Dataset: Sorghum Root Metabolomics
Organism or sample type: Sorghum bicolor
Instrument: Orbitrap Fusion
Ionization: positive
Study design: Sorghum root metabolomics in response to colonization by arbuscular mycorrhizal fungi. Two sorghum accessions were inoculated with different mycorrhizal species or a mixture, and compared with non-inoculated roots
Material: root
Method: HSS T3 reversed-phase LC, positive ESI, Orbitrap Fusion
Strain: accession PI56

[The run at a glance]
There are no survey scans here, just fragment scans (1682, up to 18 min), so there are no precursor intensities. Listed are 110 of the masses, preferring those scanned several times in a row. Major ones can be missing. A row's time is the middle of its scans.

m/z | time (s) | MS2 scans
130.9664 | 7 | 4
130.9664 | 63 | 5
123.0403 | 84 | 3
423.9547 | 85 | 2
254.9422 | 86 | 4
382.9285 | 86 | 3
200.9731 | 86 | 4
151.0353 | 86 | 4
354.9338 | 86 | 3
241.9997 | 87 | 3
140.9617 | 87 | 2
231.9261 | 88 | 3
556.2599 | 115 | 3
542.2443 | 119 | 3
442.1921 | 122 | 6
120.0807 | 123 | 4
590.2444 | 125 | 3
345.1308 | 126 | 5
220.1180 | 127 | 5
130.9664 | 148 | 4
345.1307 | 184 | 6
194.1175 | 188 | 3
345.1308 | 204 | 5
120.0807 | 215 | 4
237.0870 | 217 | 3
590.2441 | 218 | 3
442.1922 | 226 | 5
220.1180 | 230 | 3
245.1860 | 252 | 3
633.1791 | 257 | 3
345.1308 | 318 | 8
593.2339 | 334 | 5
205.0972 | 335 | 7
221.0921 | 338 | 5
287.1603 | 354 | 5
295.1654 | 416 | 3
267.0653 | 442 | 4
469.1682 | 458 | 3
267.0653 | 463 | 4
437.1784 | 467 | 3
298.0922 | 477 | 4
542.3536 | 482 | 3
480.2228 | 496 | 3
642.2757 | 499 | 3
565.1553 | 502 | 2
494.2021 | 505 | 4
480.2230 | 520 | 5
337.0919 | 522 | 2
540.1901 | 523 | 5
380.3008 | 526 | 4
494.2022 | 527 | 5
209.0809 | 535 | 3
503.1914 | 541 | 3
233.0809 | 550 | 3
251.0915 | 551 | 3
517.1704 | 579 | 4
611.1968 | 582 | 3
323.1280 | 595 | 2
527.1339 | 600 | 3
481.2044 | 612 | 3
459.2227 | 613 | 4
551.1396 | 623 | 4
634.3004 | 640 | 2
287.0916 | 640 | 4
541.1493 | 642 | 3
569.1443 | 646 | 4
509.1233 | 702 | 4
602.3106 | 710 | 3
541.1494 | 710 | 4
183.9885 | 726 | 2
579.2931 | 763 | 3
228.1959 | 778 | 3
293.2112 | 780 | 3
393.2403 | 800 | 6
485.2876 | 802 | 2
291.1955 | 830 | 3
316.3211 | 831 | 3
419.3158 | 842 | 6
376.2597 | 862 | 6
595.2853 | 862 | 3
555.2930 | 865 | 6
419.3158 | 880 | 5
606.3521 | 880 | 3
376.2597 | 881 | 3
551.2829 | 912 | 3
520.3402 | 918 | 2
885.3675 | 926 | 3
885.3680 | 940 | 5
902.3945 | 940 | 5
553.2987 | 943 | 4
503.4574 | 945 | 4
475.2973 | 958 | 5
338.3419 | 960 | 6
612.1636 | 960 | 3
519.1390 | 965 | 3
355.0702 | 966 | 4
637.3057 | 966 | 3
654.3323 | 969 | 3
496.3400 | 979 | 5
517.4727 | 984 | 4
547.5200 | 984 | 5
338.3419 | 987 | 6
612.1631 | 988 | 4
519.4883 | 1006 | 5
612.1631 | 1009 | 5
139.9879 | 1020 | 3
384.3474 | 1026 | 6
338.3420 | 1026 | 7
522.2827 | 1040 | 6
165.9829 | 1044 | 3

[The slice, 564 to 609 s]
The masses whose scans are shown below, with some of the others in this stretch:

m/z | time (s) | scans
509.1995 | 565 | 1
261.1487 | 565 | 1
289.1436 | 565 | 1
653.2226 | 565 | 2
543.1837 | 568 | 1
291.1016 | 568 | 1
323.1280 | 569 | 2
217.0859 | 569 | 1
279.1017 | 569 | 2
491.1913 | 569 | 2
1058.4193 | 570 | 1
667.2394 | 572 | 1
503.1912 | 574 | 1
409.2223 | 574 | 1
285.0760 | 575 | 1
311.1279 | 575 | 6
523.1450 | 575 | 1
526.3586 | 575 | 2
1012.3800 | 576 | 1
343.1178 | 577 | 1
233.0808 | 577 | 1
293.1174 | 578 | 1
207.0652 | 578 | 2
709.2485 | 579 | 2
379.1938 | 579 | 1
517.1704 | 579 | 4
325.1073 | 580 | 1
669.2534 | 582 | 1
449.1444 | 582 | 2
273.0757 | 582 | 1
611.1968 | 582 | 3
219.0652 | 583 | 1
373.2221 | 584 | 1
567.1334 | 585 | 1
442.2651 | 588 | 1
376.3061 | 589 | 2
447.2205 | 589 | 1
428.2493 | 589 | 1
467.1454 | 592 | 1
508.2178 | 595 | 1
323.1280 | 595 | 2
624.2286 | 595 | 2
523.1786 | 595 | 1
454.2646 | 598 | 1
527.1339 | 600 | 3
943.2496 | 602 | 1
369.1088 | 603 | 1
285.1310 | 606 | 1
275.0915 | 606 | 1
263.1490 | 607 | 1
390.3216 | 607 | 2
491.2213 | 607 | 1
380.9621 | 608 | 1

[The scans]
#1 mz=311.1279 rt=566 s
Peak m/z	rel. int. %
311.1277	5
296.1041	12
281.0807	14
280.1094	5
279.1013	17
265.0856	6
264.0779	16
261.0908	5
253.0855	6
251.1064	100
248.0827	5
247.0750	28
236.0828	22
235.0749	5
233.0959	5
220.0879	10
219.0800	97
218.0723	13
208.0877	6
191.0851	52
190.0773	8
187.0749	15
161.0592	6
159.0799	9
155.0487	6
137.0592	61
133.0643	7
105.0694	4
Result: Ion formula C19H19O4+; adduct and structure open. (p = 1.00).
Fragment ions:
- 311.1277 = precursor
- 279.1013 = C18H15O3+ (CH4O lost)
- 265.0856 = C17H13O3+ (C2H6O lost)
- 264.0779 = C17H12O3+•
- 261.0908 = C18H13O2+
- 253.0855 = C16H13O3+ (C3H6O lost)
- 251.1064 = C17H15O2+ (C2H4O2 lost)
- 247.0750 = C17H11O2+
- 236.0828 = C16H12O2+•
- 235.0749 = C16H11O2+ (C3H8O2 lost)
- 233.0959 = C17H13O+ (C2H6O3 lost)
- 220.0879 = C16H12O+•
- 219.0800 = C16H11O+ (C3H8O3 lost)
- 218.0723 = C16H10O+•
- 191.0851 = C15H11+
- 187.0749 = C12H11O2+
- 161.0592 = C10H9O2+
- 159.0799 = C11H11O+
- 155.0487 = C11H7O+
- 137.0592 = C8H9O2+
- 133.0643 = C9H9O+
- 105.0694 = C8H9+

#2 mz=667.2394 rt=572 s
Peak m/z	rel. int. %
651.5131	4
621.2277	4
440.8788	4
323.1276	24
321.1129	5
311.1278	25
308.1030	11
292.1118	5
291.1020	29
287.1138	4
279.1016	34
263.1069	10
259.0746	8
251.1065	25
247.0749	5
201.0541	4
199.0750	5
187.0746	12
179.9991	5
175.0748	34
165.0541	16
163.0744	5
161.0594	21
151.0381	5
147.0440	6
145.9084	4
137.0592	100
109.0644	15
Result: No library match. No confident formula. Fragments with one fitting formula: 137.0592 C8H9O2+, 109.0644 C7H9O+.

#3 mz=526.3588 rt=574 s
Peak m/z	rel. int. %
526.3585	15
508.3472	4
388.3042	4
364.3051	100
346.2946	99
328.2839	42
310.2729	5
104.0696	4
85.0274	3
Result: Ion formula C25H52NO10+; adduct and structure open. (p = 0.96). Class: Fatty Acyls.
Fragment ions:
- 526.3585 = precursor
- 508.3472 = C25H50NO9+ (H2O lost)
- 388.3042 = C21H42NO5+
- 364.3051 = C19H42NO5+
- 346.2946 = C19H40NO4+
- 328.2839 = C19H38NO3+

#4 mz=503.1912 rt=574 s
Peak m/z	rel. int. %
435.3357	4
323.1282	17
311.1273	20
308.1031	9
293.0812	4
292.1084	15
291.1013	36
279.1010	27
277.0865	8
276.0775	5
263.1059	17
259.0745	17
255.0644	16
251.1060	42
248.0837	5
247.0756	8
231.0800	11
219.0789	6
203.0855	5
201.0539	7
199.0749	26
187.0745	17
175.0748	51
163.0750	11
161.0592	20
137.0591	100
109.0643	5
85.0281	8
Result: Ion formula C26H31O10+; adduct and structure open. (p = 1.00).
Fragment ions:
- 311.1273 = C19H19O4+
- 292.1084 = C19H16O3+•
- 291.1013 = C19H15O3+
- 279.1010 = C18H15O3+
- 263.1059 = C18H15O2+
- 259.0745 = C18H11O2+
- 255.0644 = C15H11O4+
- 251.1060 = C17H15O2+
- 231.0800 = C17H11O+
- 219.0789 = C16H11O+
- 203.0855 = C16H11+
- 201.0539 = C12H9O3+
- 199.0749 = C13H11O2+
- 187.0745 = C12H11O2+
- 175.0748 = C11H11O2+
- 163.0750 = C10H11O2+
- 161.0592 = C10H9O2+
- 137.0591 = C8H9O2+
- 109.0643 = C7H9O+
- 85.0281 = C4H5O2+

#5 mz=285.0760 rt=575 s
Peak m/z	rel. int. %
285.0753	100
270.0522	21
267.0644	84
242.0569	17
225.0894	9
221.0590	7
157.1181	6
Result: C16H13O5+; most likely C16H12O5 as [M+H]+. No structure assigned. (p = 0.96).
Fragment ions:
- 285.0753 = precursor
- 267.0644 = C16H11O4+ (H2O lost)
- 242.0569 = C14H10O4+•
- 221.0590 = C15H9O2+ (CH2O2 + H2O lost)

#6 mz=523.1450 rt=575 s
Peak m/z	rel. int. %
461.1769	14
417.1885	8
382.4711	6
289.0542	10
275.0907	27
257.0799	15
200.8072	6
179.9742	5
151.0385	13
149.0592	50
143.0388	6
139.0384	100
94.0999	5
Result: C24H27O13+; most likely C24H26O13 as [M+H]+. No structure assigned. (p = 0.94). Class: Flavonoids.
Candidates for C24H26O13 [M+H]+, with the chance of each:
- O=C(O)CC(=O)OCC1OC(Oc2cc(O)c3c(c2)OC(c2ccc(O)cc2)C(O)C3)C(O)C(O)C1O (in silico) 0.13
- O=C(O)CC(=O)OCC1OC(OC2Cc3c(O)cc(O)cc3OC2c2ccc(O)cc2)C(O)C(O)C1O (in silico) 0.04
- none of these 0.83
Fragment ions:
- 289.0542 = C11H13O9+
- 275.0907 = C15H15O5+
- 257.0799 = C15H13O4+
- 151.0385 = C8H7O3+
- 149.0592 = C9H9O2+
- 139.0384 = C7H7O3+

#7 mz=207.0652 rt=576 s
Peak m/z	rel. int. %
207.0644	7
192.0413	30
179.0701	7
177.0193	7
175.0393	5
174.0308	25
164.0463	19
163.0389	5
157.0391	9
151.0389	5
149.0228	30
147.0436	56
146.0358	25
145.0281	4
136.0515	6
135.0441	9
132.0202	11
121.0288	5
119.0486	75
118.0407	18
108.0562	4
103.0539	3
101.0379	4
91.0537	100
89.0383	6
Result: Ion formula C11H11O4+; adduct and structure open. (p = 1.00). Class: Cinnamic acids and derivatives.
Fragment ions:
- 207.0644 = precursor
- 192.0413 = C10H8O4+•
- 179.0701 = C10H11O3+ (CO lost)
- 174.0308 = C10H6O3+•
- 164.0463 = C9H8O3+•
- 163.0389 = C9H7O3+ (C2H4O lost)
- 151.0389 = C8H7O3+ (C3H4O lost)
- 149.0228 = C8H5O3+ (C3H6O lost)
- 147.0436 = C9H7O2+ (C2H4O2 lost)
- 146.0358 = C9H6O2+•
- 135.0441 = C8H7O2+ (C3H4O2 lost)
- 121.0288 = C7H5O2+ (C4H6O2 lost)
- 119.0486 = C8H7O+ (C3H4O3 lost)
- 118.0407 = C8H6O+•
- 91.0537 = C7H7+
- 89.0383 = C7H5+

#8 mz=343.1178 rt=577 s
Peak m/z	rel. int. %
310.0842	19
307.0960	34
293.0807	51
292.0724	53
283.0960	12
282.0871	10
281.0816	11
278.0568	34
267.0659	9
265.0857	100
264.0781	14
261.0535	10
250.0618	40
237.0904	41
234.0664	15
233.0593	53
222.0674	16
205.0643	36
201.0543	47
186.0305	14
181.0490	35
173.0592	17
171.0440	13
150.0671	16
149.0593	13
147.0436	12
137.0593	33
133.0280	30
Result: C19H19O6+; most likely C19H18O6 as [M+H]+. No structure assigned. (p = 0.98).
Candidates for C19H18O6 [M+H]+, with the chance of each:
- Decarboxylated 8,5'-diferulic acid, COc1cc(C=Cc2cc(C=CC(=O)O)cc(OC)c2O)ccc1O 0.14
- COc1cc(C=Cc2cc(O)c(OC)cc2C=CC(=O)O)ccc1O 0.08
- none of these 0.78
Fragment ions:
- 307.0960 = C19H15O4+ (2 H2O lost)
- 292.0724 = C18H12O4+•
- 283.0960 = C17H15O4+ (C2H4O2 lost)
- 282.0871 = C17H14O4+•
- 278.0568 = C17H10O4+•
- 265.0857 = C17H13O3+ (C2H6O3 lost)
- 261.0535 = C17H9O3+
- 250.0618 = C16H10O3+•
- 237.0904 = C16H13O2+
- 234.0664 = C16H10O2+•
- 233.0593 = C16H9O2+
- 222.0674 = C15H10O2+•
- 205.0643 = C15H9O+
- 201.0543 = C12H9O3+
- 186.0305 = C11H6O3+•
- 181.0490 = C9H9O4+
- 173.0592 = C11H9O2+
- 171.0440 = C11H7O2+
- 150.0671 = C9H10O2+•
- 149.0593 = C9H9O2+
- 147.0436 = C9H7O2+
- 137.0593 = C8H9O2+
- 133.0280 = C8H5O2+

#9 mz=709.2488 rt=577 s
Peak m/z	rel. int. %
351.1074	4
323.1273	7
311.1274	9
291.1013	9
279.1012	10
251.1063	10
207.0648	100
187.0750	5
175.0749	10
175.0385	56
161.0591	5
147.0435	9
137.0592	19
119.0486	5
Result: Ion formula C37H41O14+; adduct and structure open. (p = 0.96). Class: 2-arylbenzofuran flavonoids.
Fragment ions:
- 323.1273 = C20H19O4+
- 311.1274 = C19H19O4+
- 291.1013 = C19H15O3+
- 279.1012 = C18H15O3+
- 251.1063 = C17H15O2+
- 207.0648 = C11H11O4+
- 187.0750 = C12H11O2+
- 175.0749 = C11H11O2+
- 175.0385 = C10H7O3+
- 161.0591 = C10H9O2+
- 147.0435 = C9H7O2+
- 137.0592 = C8H9O2+
- 119.0486 = C8H7O+

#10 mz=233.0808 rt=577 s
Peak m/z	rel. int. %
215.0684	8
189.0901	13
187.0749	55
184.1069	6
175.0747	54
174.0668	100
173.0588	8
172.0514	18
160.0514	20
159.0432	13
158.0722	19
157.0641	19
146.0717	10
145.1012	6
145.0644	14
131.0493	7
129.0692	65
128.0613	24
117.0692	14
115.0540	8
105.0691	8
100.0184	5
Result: C13H13O4+; most likely C13H12O4 as [M+H]+. No structure assigned. (p = 0.74).
Fragment ions:
- 215.0684 = C13H11O3+ (H2O lost)
- 189.0901 = C12H13O2+ (CO2 lost)
- 187.0749 = C12H11O2+ (CH2O2 lost)
- 175.0747 = C11H11O2+ (C2H2O2 lost)
- 174.0668 = C11H10O2+•
- 173.0588 = C11H9O2+ (C2H4O2 lost)
- 172.0514 = C11H8O2+•
- 160.0514 = C10H8O2+•
- 159.0432 = C10H7O2+ (C3H6O2 lost)
- 158.0722 = C11H10O+•
- 157.0641 = C11H9O+ (C2H4O3 lost)
- 145.1012 = C11H13+ (C2O4 lost)
- 145.0644 = C10H9O+ (C3H4O3 lost)
- 131.0493 = C9H7O+
- 129.0692 = C10H9+
- 128.0613 = C10H8+•
- 117.0692 = C9H9+
- 115.0540 = C9H7+
- 105.0691 = C8H9+

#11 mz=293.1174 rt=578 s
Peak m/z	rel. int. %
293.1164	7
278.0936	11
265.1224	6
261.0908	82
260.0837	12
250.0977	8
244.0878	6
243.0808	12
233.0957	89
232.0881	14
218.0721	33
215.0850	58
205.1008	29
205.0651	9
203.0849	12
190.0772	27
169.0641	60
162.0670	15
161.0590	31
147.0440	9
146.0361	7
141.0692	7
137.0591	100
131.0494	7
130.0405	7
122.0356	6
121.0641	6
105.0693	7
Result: Ion formula C19H17O3+; adduct and structure open. (p = 1.00).
Fragment ions:
- 293.1164 = precursor
- 261.0908 = C18H13O2+ (CH4O lost)
- 233.0957 = C17H13O+ (C2H4O2 lost)
- 232.0881 = C17H12O+•
- 218.0721 = C16H10O+•
- 215.0850 = C17H11+ (C2H6O3 lost)
- 205.1008 = C16H13+ (C3H4O3 lost)
- 203.0849 = C16H11+ (C3H6O3 lost)
- 190.0772 = C15H10+•
- 169.0641 = C12H9O+
- 162.0670 = C10H10O2+•
- 161.0590 = C10H9O2+
- 147.0440 = C9H7O2+
- 141.0692 = C11H9+
- 137.0591 = C8H9O2+
- 131.0494 = C9H7O+
- 121.0641 = C8H9O+
- 105.0693 = C8H9+

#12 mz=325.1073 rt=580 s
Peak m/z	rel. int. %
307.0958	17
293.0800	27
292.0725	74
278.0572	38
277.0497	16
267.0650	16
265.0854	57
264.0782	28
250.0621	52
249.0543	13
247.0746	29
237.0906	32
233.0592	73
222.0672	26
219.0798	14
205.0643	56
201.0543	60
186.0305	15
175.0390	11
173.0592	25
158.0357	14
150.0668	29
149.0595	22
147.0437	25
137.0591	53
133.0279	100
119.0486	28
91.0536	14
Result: Comes out with scan 8, and together they fit one molecule, C19H18O6, as [M+H]+ there and [M+H-H2O]+ here. That would make the ion C19H17O5+.
Fragment ions:
- 307.0958 = C19H15O4+ (H2O lost)
- 293.0800 = C18H13O4+ (CH4O lost)
- 292.0725 = C18H12O4+•
- 278.0572 = C17H10O4+•
- 267.0650 = C16H11O4+ (C3H6O lost)
- 265.0854 = C17H13O3+ (C2H4O2 lost)
- 250.0621 = C16H10O3+•
- 249.0543 = C16H9O3+ (C3H8O2 lost)
- 247.0746 = C17H11O2+ (C2H6O3 lost)
- 237.0906 = C16H13O2+ (C3H4O3 lost)
- 233.0592 = C16H9O2+ (C3H8O3 lost)
- 222.0672 = C15H10O2+•
- 219.0798 = C16H11O+
- 205.0643 = C15H9O+
- 201.0543 = C12H9O3+
- 186.0305 = C11H6O3+•
- 175.0390 = C10H7O3+
- 173.0592 = C11H9O2+
- 158.0357 = C10H6O2+•
- 150.0668 = C9H10O2+•
- 149.0595 = C9H9O2+
- 147.0437 = C9H7O2+
- 137.0591 = C8H9O2+
- 133.0279 = C8H5O2+
- 119.0486 = C8H7O+
- 91.0536 = C7H7+

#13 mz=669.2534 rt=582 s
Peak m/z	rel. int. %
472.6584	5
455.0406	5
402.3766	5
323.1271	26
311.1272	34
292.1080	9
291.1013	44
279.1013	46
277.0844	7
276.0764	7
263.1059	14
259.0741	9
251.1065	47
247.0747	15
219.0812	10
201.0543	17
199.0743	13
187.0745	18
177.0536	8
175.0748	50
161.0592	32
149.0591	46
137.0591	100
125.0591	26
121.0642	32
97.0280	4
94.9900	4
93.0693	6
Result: Ion formula probably C35H41O13+. (p = 0.82).
Fragment ions:
- 323.1271 = C20H19O4+
- 311.1272 = C19H19O4+
- 291.1013 = C19H15O3+
- 279.1013 = C18H15O3+
- 277.0844 = C18H13O3+
- 263.1059 = C18H15O2+
- 259.0741 = C18H11O2+
- 251.1065 = C17H15O2+
- 247.0747 = C17H11O2+
- 201.0543 = C12H9O3+
- 199.0743 = C13H11O2+
- 187.0745 = C12H11O2+
- 177.0536 = C10H9O3+
- 175.0748 = C11H11O2+
- 161.0592 = C10H9O2+
- 149.0591 = C9H9O2+
- 137.0591 = C8H9O2+
- 125.0591 = C7H9O2+
- 121.0642 = C8H9O+
- 97.0280 = C5H5O2+
- 93.0693 = C7H9+

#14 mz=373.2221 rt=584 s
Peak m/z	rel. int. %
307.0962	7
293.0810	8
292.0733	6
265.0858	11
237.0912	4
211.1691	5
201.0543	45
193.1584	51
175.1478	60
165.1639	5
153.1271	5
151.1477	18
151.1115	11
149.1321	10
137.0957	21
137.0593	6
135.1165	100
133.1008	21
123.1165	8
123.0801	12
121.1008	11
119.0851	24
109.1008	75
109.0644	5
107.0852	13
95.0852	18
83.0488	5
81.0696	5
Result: C19H33O7+; most likely C19H32O7 as [M+H]+. No structure assigned. (p = 0.83). Class: Fatty Acyls.
Fragment ions:
- 211.1691 = C13H23O2+
- 201.0543 = C12H9O3+
- 193.1584 = C13H21O+
- 175.1478 = C13H19+
- 165.1639 = C12H21+
- 153.1271 = C10H17O+
- 151.1477 = C11H19+
- 151.1115 = C10H15O+
- 149.1321 = C11H17+
- 137.0957 = C9H13O+
- 137.0593 = C8H9O2+
- 135.1165 = C10H15+
- 133.1008 = C10H13+
- 123.1165 = C9H15+
- 123.0801 = C8H11O+
- 121.1008 = C9H13+
- 119.0851 = C9H11+
- 109.1008 = C8H13+
- 109.0644 = C7H9O+
- 107.0852 = C8H11+
- 95.0852 = C7H11+
- 83.0488 = C5H7O+
- 81.0696 = C6H9+

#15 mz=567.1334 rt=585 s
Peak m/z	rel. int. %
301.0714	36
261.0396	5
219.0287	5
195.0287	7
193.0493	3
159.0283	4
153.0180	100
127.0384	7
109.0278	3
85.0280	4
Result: Level 4: C28H16F2N8O4 | [M+H]+.
Fragment ions:
- 153.0180 = C7H5O4+
- 127.0384 = C6H7O3+
- 85.0280 = C4H5O2+

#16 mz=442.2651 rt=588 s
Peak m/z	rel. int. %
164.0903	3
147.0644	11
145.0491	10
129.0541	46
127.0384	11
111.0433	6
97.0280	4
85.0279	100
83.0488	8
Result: C19H40NO10+; most likely C19H36O10 as [M+NH4]+. No structure assigned. (p = 0.99). Class: Fatty Acyls.
Fragment ions:
- 147.0644 = C6H11O4+
- 145.0491 = C6H9O4+
- 129.0541 = C6H9O3+
- 127.0384 = C6H7O3+
- 111.0433 = C6H7O2+
- 85.0279 = C4H5O2+
- 83.0488 = C5H7O+

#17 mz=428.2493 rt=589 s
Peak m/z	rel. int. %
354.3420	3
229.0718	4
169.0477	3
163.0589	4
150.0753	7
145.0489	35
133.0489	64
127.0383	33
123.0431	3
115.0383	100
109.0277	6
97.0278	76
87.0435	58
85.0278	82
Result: C18H38NO10+; most likely C18H34O10 as [M+NH4]+. No structure assigned. (p = 0.97). Class: Fatty Acyls.
Fragment ions:
- 150.0753 = C5H12NO4+
- 145.0489 = C6H9O4+
- 133.0489 = C5H9O4+
- 127.0383 = C6H7O3+
- 115.0383 = C5H7O3+
- 109.0277 = C6H5O2+
- 97.0278 = C5H5O2+
- 87.0435 = C4H7O2+
- 85.0278 = C4H5O2+

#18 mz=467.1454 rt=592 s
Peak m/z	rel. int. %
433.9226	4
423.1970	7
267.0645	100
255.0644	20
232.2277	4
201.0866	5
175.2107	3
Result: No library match. Candidate ion formulas, none certain: C24H23N2O8+, score 0.40.

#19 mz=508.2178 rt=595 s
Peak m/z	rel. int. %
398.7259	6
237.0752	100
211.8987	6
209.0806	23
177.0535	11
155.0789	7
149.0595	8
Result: C25H34NO10+; most likely C25H30O10 as [M+NH4]+. No structure assigned. (p = 0.73).
Fragment ions:
- 237.0752 = C12H13O5+
- 209.0806 = C11H13O4+
- 177.0535 = C10H9O3+
- 149.0595 = C9H9O2+

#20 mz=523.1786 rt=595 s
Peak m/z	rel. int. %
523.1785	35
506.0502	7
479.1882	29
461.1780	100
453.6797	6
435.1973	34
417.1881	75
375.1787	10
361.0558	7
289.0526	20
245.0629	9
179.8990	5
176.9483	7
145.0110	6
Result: Ion formula C23H32NaO12+; adduct and structure open.

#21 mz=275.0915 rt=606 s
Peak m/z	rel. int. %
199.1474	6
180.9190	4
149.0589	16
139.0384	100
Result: Tentatively Afzelechin, Oc1ccc(C2Oc3cc(O)cc(O)c3CC2O)cc1 or a related isomer (C15H14O5, [M+H]+). (p = 0.52).
Candidates for C15H14O5 [M+H]+, with the chance of each:
- Afzelechin, Oc1ccc(C2Oc3cc(O)cc(O)c3CC2O)cc1 0.41
- none of these 0.59
Fragment ions:
- 149.0589 = C9H9O2+
- 139.0384 = C7H7O3+

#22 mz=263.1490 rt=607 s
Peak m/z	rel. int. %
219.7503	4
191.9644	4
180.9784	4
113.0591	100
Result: C12H23O6+; most likely C12H22O6 as [M+H]+. No structure assigned. (p = 0.78).
Fragment ions:
- 113.0591 = C6H9O2+

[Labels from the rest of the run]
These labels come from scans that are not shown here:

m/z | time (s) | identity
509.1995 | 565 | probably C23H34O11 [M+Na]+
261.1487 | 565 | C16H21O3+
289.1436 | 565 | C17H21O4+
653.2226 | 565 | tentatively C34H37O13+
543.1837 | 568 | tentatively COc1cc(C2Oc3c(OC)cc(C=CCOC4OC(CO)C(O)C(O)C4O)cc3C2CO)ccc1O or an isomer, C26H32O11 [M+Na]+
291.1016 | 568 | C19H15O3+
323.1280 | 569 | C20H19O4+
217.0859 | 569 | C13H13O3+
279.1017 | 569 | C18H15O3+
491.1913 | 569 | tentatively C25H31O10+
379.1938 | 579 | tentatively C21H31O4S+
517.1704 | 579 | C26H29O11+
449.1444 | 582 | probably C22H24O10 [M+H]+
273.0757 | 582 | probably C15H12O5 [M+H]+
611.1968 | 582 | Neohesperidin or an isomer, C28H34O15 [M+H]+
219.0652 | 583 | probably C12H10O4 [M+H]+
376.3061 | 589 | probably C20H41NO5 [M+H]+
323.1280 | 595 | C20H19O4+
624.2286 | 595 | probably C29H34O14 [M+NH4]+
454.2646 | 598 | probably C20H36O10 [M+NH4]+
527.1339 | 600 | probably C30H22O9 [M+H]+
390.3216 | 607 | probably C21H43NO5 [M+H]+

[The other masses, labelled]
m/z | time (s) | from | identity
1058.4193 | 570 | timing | probably [2M+NH4]+ of the molecule that gives 543.1837 (C26H32O11)
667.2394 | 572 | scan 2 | unlabelled
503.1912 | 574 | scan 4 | C26H31O10+
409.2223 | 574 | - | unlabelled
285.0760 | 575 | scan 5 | probably C16H12O5 [M+H]+
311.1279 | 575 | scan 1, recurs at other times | C19H19O4+ (perhaps background, or a peak's tail)
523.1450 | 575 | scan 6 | probably C24H26O13 [M+H]+
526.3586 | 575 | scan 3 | C25H52NO10+
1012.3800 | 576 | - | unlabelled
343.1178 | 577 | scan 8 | probably C19H18O6 [M+H]+
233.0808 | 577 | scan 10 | probably C13H12O4 [M+H]+
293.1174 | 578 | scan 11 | C19H17O3+
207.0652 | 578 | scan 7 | C11H11O4+
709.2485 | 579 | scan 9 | C37H41O14+
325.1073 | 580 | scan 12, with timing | probably [M+H-H2O]+ of the molecule that gives 343.1178 (C19H18O6)
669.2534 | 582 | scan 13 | tentatively C35H41O13+
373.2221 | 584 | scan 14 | probably C19H32O7 [M+H]+
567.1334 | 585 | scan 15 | probably C28H16F2N8O4 [M+H]+
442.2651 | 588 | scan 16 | probably C19H36O10 [M+NH4]+
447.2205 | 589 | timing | probably [M+Na]+ of the molecule that gives 442.2651 (C19H36O10)
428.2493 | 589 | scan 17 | probably C18H34O10 [M+NH4]+
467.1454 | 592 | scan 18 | unlabelled
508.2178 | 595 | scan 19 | probably C25H30O10 [M+NH4]+
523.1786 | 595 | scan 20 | probably C23H32NaO12+
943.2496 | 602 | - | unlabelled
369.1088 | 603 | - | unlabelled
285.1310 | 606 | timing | probably [M+Na]+ of the molecule that gives 263.1490 (C12H22O6)
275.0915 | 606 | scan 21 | tentatively Afzelechin or an isomer, C15H14O5 [M+H]+
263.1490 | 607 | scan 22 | probably C12H22O6 [M+H]+
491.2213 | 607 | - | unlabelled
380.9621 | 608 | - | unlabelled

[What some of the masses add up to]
- At 568 s, 2 masses probably come from one molecule, tentatively COc1cc(C2Oc3c(OC)cc(C=CCOC4OC(CO)C(O)C(O)C4O)cc3C2CO)ccc1O or an isomer (C26H32O11): 543.1837 [M+Na]+ and 1058.4193 [2M+NH4]+.
- At 577 s, 2 masses probably come from one molecule, C19H18O6: 343.1178 [M+H]+ and 325.1073 [M+H-H2O]+.
- At 588 s, 2 masses probably come from one molecule, C19H36O10: 442.2651 [M+NH4]+ and 447.2205 [M+Na]+.
- At 607 s, 2 masses probably come from one molecule, C12H22O6: 263.1490 [M+H]+ and 285.1310 [M+Na]+.